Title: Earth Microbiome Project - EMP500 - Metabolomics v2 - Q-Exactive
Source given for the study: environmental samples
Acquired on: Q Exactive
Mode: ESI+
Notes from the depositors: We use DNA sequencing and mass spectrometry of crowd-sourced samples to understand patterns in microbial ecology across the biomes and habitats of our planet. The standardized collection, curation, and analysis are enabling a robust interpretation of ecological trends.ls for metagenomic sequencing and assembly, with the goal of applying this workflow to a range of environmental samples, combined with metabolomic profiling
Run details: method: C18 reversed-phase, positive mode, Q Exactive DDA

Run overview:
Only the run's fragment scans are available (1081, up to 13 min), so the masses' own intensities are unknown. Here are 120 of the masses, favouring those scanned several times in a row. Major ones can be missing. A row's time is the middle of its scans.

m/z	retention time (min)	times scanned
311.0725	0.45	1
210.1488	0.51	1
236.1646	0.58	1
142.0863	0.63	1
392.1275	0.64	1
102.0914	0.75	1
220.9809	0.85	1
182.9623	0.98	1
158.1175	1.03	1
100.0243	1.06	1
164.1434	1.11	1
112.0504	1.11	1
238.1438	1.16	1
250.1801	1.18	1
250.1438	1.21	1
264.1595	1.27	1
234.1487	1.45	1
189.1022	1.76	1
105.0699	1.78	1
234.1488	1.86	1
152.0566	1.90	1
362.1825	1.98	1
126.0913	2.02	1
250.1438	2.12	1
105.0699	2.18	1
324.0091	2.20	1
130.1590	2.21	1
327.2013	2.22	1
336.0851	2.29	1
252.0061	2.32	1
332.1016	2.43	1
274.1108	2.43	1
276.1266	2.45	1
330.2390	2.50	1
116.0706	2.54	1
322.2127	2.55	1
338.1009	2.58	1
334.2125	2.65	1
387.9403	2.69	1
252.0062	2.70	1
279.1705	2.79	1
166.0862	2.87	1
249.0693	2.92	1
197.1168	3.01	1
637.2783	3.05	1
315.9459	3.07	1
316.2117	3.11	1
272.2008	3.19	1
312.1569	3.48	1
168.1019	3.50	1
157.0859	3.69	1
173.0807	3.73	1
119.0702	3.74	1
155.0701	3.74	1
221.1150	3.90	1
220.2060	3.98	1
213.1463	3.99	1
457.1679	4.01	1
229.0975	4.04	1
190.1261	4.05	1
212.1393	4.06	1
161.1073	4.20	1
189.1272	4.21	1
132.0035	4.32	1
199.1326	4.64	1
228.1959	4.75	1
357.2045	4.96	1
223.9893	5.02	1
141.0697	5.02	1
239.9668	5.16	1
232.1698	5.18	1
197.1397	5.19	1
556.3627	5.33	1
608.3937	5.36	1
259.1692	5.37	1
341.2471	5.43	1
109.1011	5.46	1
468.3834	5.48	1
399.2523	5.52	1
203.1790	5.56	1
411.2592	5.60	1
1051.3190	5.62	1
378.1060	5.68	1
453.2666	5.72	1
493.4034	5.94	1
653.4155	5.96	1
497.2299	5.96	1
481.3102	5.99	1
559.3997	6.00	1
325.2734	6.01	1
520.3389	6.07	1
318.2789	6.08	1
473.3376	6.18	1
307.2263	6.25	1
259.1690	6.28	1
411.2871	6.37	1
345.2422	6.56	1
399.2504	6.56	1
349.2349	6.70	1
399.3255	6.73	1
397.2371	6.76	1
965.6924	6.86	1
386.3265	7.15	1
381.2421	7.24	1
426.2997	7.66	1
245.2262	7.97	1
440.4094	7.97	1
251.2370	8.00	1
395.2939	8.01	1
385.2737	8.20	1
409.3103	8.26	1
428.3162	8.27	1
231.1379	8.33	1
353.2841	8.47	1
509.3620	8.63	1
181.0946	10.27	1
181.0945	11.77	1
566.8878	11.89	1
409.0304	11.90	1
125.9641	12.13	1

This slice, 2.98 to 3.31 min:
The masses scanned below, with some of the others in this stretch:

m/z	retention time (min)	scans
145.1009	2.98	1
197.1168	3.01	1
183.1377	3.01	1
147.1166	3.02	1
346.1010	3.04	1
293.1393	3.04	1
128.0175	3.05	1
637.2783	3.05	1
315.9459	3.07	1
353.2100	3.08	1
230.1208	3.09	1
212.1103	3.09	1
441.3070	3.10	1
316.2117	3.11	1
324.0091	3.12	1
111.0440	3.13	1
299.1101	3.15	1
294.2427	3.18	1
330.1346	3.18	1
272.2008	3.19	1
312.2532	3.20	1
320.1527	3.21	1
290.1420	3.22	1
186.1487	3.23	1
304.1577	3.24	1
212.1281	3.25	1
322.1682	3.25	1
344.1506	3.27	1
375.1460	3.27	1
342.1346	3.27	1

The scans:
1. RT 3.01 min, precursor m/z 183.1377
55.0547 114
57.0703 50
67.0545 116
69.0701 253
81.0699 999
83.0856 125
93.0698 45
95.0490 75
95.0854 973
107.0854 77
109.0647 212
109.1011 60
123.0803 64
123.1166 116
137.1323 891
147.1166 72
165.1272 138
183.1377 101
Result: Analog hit: FA 9:2 | [M+H]+ | delta +28.0313 | +C2H4. Formula C11H18O2, [M+H]+. Likely change: C2H4 more (chain two carbons longer, or two methyls). The scaffold is a hypothesis.
Peaks:
  183.1377 precursor
  165.1272 C11H17O+ (loss of H2O)
  147.1166 C11H15+ (loss of 2 H2O)
  137.1323 C10H17+ (loss of CH2O2)
  123.1166 C9H15+ (loss of C2H4O2)
  123.0803 C8H11O+ (loss of C3H8O)
  109.1011 C8H13+ (loss of C3H6O2)
  109.0647 C7H9O+ (loss of C4H10O)
  107.0854 C8H11+ (loss of C3H8O2)
  95.0854 C7H11+ (loss of C4H8O2)
  95.0490 C6H7O+ (loss of C5H12O)
  93.0698 C7H9+ (loss of C4H10O2)
  83.0856 C6H11+ (loss of C5H8O2)
  81.0699 C6H9+ (loss of C5H10O2)
  69.0701 C5H9+ (loss of C6H10O2)
  67.0545 C5H7+ (loss of C6H12O2)
  57.0703 C4H9+ (loss of C7H10O2)
  55.0547 C4H7+ (loss of C7H12O2)

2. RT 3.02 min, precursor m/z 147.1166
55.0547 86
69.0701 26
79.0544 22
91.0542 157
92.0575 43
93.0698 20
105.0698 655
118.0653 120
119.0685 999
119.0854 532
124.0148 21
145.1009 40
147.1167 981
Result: Appears at about the same time as scan 1, and the two masses fit one molecule, C11H18O2, as [M+H]+ there and [M+H-2H2O]+ here. That would make the ion C11H15+.
Peaks:
  147.1167 precursor
  119.0854 C9H11+ (loss of C2H4)
  105.0698 C8H9+ (loss of C3H6)
  91.0542 C7H7+ (loss of C4H8)
  55.0547 C4H7+ (loss of C7H8)

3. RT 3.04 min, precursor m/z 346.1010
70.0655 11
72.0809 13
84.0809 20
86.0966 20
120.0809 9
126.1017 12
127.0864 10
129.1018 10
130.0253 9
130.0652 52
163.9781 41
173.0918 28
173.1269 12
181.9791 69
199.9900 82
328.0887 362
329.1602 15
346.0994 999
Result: Best ion formula, uncertain: C14H17N3NaO6+. This ion alone may not settle the call.

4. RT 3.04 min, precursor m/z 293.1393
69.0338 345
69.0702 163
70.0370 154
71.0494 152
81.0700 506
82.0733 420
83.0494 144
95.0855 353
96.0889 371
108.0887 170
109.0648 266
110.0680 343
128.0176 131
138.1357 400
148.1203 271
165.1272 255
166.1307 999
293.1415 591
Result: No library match. No confident formula. By mass alone: 165.1272 C11H17O+, 109.0648 C7H9O+, 95.0855 C7H11+, 83.0494 C5H7O+, 81.0700 C6H9+, 71.0494 C4H7O+, 69.0702 C5H9+, 69.0338 C4H5O+.

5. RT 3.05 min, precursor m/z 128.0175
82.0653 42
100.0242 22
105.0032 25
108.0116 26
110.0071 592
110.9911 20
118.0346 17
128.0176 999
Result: Best ion formula, uncertain: C2H7FNO2S+. (p = 0.58).
Peaks:
  128.0176 precursor
  110.0071 C2H5FNOS+ (loss of H2O)
  108.0116 C2H6NO2S+ (loss of HF)
Candidates for C2H6FNO2S [M+H]+, with the chance of each:
  2-aminoethanesulfonyl fluoride, NCCS(=O)(=O)F: 33%
  none of these: 67%

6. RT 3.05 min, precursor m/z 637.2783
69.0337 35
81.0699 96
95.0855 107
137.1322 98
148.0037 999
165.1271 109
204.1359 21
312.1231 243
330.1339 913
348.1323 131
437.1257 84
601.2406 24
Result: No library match. No confident formula. By mass alone: 165.1271 C11H17O+, 137.1322 C10H17+, 95.0855 C7H11+, 81.0699 C6H9+.

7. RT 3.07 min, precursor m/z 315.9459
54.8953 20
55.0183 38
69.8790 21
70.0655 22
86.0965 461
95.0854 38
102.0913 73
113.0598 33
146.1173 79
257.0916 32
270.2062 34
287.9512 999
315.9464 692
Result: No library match. No confident formula. Mass differences fit CO to 287.9512. By mass alone: 102.0913 C5H12NO+, 86.0965 C5H12N+. Commonly read as 86.0965 (leucine or isoleucine immonium), though other structures fit.

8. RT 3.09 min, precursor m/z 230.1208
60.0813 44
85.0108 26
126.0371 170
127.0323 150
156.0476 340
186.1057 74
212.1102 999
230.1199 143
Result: Ion formula C11H20NO2S+; adduct and structure open. (p = 0.99).
Peaks:
  230.1199 precursor
  212.1102 C11H18NOS+ (loss of H2O)
  156.0476 C7H10NOS+ (loss of C4H10O)
  126.0371 C6H8NS+ (loss of C5H12O2)
  60.0813 C3H10N+ (loss of C8H10O2S)

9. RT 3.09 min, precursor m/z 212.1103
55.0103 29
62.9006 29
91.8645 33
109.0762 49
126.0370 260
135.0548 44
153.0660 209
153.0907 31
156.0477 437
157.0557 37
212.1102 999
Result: Ion formula C11H18NOS+; adduct and structure open. This ion alone may not settle the call. (p = 0.97).
Peaks:
  212.1102 precursor
  156.0477 C7H10NOS+ (loss of C4H8)
  126.0370 C6H8NS+ (loss of C5H10O)

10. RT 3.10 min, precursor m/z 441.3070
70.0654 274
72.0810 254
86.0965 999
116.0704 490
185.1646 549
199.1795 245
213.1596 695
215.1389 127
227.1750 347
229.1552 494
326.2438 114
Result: Likely formula C22H40N4O5 ([M+H]+, ion C22H41N4O5+). (p = 0.98).
Peaks:
  326.2438 C17H32N3O3+ (loss of C5H9NO2)
  229.1552 C11H21N2O3+
  227.1750 C12H23N2O2+
  215.1389 C10H19N2O3+
  213.1596 C11H21N2O2+
  199.1795 C11H23N2O+
  185.1646 C10H21N2O+
  116.0704 C5H10NO2+
  86.0965 C5H12N+
  72.0810 C4H10N+
  70.0654 C4H8N+

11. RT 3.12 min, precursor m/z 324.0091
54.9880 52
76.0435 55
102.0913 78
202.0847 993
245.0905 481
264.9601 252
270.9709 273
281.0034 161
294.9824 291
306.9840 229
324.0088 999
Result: Likely formula C11H10BrN5O2 ([M+H]+, ion C11H11BrN5O2+). (p = 0.97). Likely class: Pyrroloazepines.
Peaks:
  324.0088 precursor
  294.9824 C10H8BrN4O2+ (loss of CH3N)
  281.0034 C10H10BrN4O+ (loss of HNCO)
  264.9601 C10H6BrN2O2+ (loss of CH5N3)
  245.0905 C11H11N5O2+•
  202.0847 C10H10N4O+•

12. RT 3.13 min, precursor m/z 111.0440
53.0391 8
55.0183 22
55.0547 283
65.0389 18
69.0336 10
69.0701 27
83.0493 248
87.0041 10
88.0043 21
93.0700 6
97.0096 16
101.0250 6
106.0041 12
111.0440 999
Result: Likely formula C6H6O2 ([M+H]+, ion C6H7O2+). (p = 0.92).
Peaks:
  111.0440 precursor
  83.0493 C5H7O+ (loss of CO)
  65.0389 C5H5+ (loss of CH2O2)
  55.0547 C4H7+ (loss of C2O2)
  55.0183 C3H3O+ (loss of C3H4O)
Candidates for C6H6O2 [M+H]+, with the chance of each:
  2-Furanacetaldehyde, O=CCc1ccco1: 22%
  Hydroquinone, Oc1ccc(O)cc1: 5%
  Resorcinol, Oc1cccc(O)c1: 4%
  2-(furan-3-yl)acetaldehyde, O=CCc1ccoc1: 3%
  none of these: 66%

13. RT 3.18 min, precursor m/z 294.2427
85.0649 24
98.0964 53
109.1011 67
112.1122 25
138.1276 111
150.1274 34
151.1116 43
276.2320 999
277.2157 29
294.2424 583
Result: Ion formula C18H32NO2+; adduct and structure open. (p = 1.00).
Peaks:
  294.2424 precursor
  276.2320 C18H30NO+ (loss of H2O)
  151.1116 C10H15O+ (loss of C8H17NO)
  138.1276 C9H16N+ (loss of C9H16O2)
  109.1011 C8H13+ (loss of C10H19NO2)
  98.0964 C6H12N+ (loss of C12H20O2)

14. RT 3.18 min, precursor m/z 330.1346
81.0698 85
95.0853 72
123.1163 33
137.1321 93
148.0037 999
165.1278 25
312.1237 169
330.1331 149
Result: Likely formula C13H25NO5S ([M+Na]+, ion C13H25NNaO5S+). (p = 0.97).
Peaks:
  330.1331 precursor
  312.1237 C13H23NNaO4S+ (loss of H2O)
  137.1321 C10H17+ (loss of C3H8NNaO5S)
  95.0853 C7H11+
  81.0698 C6H9+

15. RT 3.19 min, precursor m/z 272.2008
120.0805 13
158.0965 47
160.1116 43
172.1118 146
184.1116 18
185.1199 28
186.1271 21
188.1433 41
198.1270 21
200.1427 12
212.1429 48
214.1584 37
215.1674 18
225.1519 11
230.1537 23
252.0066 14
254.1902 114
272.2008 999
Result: Likely formula C18H25NO ([M+H]+, ion C18H26NO+). (p = 0.92).
Peaks:
  272.2008 precursor
  254.1902 C18H24N+ (loss of H2O)
  230.1537 C15H20NO+ (loss of C3H6)
  215.1674 C15H21N+•
  214.1584 C15H20N+ (loss of C3H6O)
  212.1429 C15H18N+ (loss of C3H8O)
  200.1427 C14H18N+ (loss of C4H8O)
  198.1270 C14H16N+ (loss of C4H10O)
  188.1433 C13H18N+ (loss of C5H8O)
  186.1271 C13H16N+ (loss of C5H10O)
  185.1199 C13H15N+•
  184.1116 C13H14N+ (loss of C5H12O)
  172.1118 C12H14N+ (loss of C6H12O)
  160.1116 C11H14N+ (loss of C7H12O)
  158.0965 C11H12N+ (loss of C7H14O)
  120.0805 C8H10N+ (loss of C10H16O)

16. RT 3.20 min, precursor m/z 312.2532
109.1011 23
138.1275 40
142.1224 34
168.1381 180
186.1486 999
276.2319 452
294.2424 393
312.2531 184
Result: Likely formula C18H33NO3 ([M+H]+, ion C18H34NO3+). (p = 0.87).
Peaks:
  312.2531 precursor
  294.2424 C18H32NO2+ (loss of H2O)
  276.2319 C18H30NO+ (loss of 2 H2O)
  186.1486 C10H20NO2+ (loss of C8H14O)
  168.1381 C10H18NO+ (loss of C8H16O2)

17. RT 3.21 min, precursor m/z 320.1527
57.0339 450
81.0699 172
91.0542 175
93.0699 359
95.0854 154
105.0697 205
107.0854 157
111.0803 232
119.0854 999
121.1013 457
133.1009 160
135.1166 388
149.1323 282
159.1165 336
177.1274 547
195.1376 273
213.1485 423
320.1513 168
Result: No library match. Candidate ion formulas, none certain: C14H26NO5S+, score 0.87. The first would be C14H25NO5S as [M+H]+. If C14H26NO5S+: assigned ions: 213.1485 C12H21O3+, 195.1376 C12H19O2+, 177.1274 C12H17O+, 159.1165 C12H15+, 149.1323 C11H17+, 135.1166 C10H15+, 133.1009 C10H13+, 121.1013 C9H13+, 119.0854 C9H11+, 111.0803 C7H11O+, 107.0854 C8H11+, 105.0697 C8H9+, 95.0854 C7H11+, 93.0699 C7H9+, 91.0542 C7H7+, 81.0699 C6H9+, 57.0339 C3H5O+.

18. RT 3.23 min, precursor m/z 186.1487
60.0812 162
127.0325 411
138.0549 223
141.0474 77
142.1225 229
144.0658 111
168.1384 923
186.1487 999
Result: Likely formula C10H19NO2 ([M+H]+, ion C10H20NO2+). (p = 0.71).
Peaks:
  186.1487 precursor
  168.1384 C10H18NO+ (loss of H2O)
  142.1225 C8H16NO+ (loss of C2H4O)
  60.0812 C3H10N+ (loss of C7H10O2)

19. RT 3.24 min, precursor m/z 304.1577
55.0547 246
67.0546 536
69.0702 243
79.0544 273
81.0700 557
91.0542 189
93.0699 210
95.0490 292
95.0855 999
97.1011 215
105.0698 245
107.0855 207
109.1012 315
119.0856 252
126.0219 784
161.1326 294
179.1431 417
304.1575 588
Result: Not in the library, but it fragments like FA 11:1 amide of taurine offset by +12.0000 = +C. Ion C14H26NO4S+, neutral C14H25NO4S. The scaffold is a hypothesis.
Peaks:
  304.1575 precursor
  179.1431 C12H19O+ (loss of C2H7NO3S)
  161.1326 C12H17+
  126.0219 C2H8NO3S+ (loss of C12H18O)
  119.0856 C9H11+
  109.1012 C8H13+ (loss of C6H13NO4S)
  107.0855 C8H11+ (loss of C6H15NO4S)
  105.0698 C8H9+
  97.1011 C7H13+
  95.0855 C7H11+
  95.0490 C6H7O+
  93.0699 C7H9+
  91.0542 C7H7+
  81.0700 C6H9+
  79.0544 C6H7+
  69.0702 C5H9+
  67.0546 C5H7+
  55.0547 C4H7+

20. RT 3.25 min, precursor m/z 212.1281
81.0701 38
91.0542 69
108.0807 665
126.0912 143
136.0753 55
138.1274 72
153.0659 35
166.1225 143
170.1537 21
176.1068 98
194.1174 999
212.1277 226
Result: Ion formula C11H18NO3+; adduct and structure open. (p = 1.00).
Peaks:
  212.1277 precursor
  194.1174 C11H16NO2+ (loss of H2O)
  176.1068 C11H14NO+ (loss of 2 H2O)
  166.1225 C10H16NO+ (loss of CH2O2)
  138.1274 C9H16N+ (loss of C2H2O3)
  136.0753 C8H10NO+ (loss of C3H8O2)
  126.0912 C7H12NO+ (loss of C4H6O2)
  108.0807 C7H10N+ (loss of C4H8O3)
  91.0542 C7H7+ (loss of C4H11NO3)

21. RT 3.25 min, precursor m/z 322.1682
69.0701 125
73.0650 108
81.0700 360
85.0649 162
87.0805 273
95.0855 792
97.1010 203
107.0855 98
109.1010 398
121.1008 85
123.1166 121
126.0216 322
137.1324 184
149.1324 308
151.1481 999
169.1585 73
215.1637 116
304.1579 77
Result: Ion C14H28NO5S+; neutral C14H27NO5S, RDBE 2; structure open.
Peaks:
  304.1579 C14H26NO4S+ (loss of H2O)
  215.1637 C12H23O3+ (loss of C2H5NO2S)
  169.1585 C11H21O+ (loss of C3H7NO4S)
  151.1481 C11H19+ (loss of C3H9NO5S)
  149.1324 C11H17+
  137.1324 C10H17+ (loss of C4H11NO5S)
  126.0216 C2H8NO3S+ (loss of C12H20O2)
  123.1166 C9H15+ (loss of C5H13NO5S)
  121.1008 C9H13+
  109.1010 C8H13+
  107.0855 C8H11+
  97.1010 C7H13+
  95.0855 C7H11+
  87.0805 C5H11O+
  85.0649 C5H9O+
  81.0700 C6H9+
  73.0650 C4H9O+
  69.0701 C5H9+

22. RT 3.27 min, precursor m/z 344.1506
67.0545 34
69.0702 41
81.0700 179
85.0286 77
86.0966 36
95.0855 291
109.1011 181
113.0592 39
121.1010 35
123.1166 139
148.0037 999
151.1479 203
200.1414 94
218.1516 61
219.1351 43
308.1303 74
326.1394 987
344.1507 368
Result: Likely formula C14H27NO5S ([M+Na]+, ion C14H27NNaO5S+). (p = 0.97).
Peaks:
  344.1507 precursor
  326.1394 C14H25NNaO4S+ (loss of H2O)
  219.1351 C12H20NaO2+ (loss of C2H7NO3S)
  218.1516 C12H21NNaO+ (loss of C2H6O4S)
  151.1479 C11H19+ (loss of C3H8NNaO5S)
  123.1166 C9H15+
  109.1011 C8H13+
  95.0855 C7H11+
  85.0286 C4H5O2+
  81.0700 C6H9+
  69.0702 C5H9+

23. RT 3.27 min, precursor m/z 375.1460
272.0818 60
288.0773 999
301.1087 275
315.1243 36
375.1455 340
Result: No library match. Candidate ion formulas, none certain: C21H19N4O3+, score 0.09.

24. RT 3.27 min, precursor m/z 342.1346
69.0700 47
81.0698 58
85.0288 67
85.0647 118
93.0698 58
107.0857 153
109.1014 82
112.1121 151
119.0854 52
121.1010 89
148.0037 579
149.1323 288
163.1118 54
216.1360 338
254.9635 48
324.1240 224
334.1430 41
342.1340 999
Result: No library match. Candidate ion formulas, none certain: C14H25NNaO5S+, score 0.25. Mass differences fit H2O to 324.1240. By mass alone: 163.1118 C11H15O+, 149.1323 C11H17+, 121.1010 C9H13+, 119.0854 C9H11+, 112.1121 C7H14N+, 109.1014 C8H13+, 107.0857 C8H11+, 93.0698 C7H9+, 85.0647 C5H9O+, 85.0288 C4H5O2+, 81.0698 C6H9+, 69.0700 C5H9+.

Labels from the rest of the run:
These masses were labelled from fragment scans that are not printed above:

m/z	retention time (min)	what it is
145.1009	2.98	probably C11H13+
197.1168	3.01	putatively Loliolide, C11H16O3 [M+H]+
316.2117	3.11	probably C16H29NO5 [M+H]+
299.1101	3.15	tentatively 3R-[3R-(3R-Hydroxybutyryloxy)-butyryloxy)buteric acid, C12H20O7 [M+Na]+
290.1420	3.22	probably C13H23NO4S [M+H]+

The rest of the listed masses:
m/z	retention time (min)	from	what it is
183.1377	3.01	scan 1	probably C11H18O2 [M+H]+
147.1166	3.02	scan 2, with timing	probably [M+H-2H2O]+ of the molecule that gives 183.1377 (C11H18O2)
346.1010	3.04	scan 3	tentatively C14H17N3NaO6+
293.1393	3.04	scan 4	unknown
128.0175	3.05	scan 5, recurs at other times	tentatively C2H7FNO2S+ (perhaps background, or a peak's tail)
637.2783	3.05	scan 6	unknown
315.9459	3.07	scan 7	unknown
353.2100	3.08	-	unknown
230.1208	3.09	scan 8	C11H20NO2S+
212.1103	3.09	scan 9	probably C11H18NOS+
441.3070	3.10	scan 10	probably C22H40N4O5 [M+H]+
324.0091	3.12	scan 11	probably C11H10BrN5O2 [M+H]+
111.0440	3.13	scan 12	probably C6H6O2 [M+H]+
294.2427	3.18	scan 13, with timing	probably [M+H-H2O]+ of the molecule that gives 312.2532 (C18H33NO3)
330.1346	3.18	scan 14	probably C13H25NO5S [M+Na]+
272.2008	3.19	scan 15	probably C18H25NO [M+H]+
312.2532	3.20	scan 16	probably C18H33NO3 [M+H]+
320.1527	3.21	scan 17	unknown
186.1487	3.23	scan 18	probably C10H19NO2 [M+H]+
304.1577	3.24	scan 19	C14H26NO4S+
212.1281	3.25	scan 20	C11H18NO3+
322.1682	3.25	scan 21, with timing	probably [M+H]+ of the molecule that gives 344.1506 (C14H27NO5S)
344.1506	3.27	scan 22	probably C14H27NO5S [M+Na]+
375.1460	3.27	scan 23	unknown
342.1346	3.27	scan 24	unknown

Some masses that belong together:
- At 3.01 min, 2 masses probably come from one molecule, C11H18O2: 183.1377 [M+H]+ and 147.1166 [M+H-2H2O]+.
- At 3.20 min, 2 masses probably come from one molecule, C18H33NO3: 312.2532 [M+H]+ and 294.2427 [M+H-H2O]+.
- At 3.27 min, 2 masses probably come from one molecule, C14H27NO5S: 344.1506 [M+Na]+ and 322.1682 [M+H]+.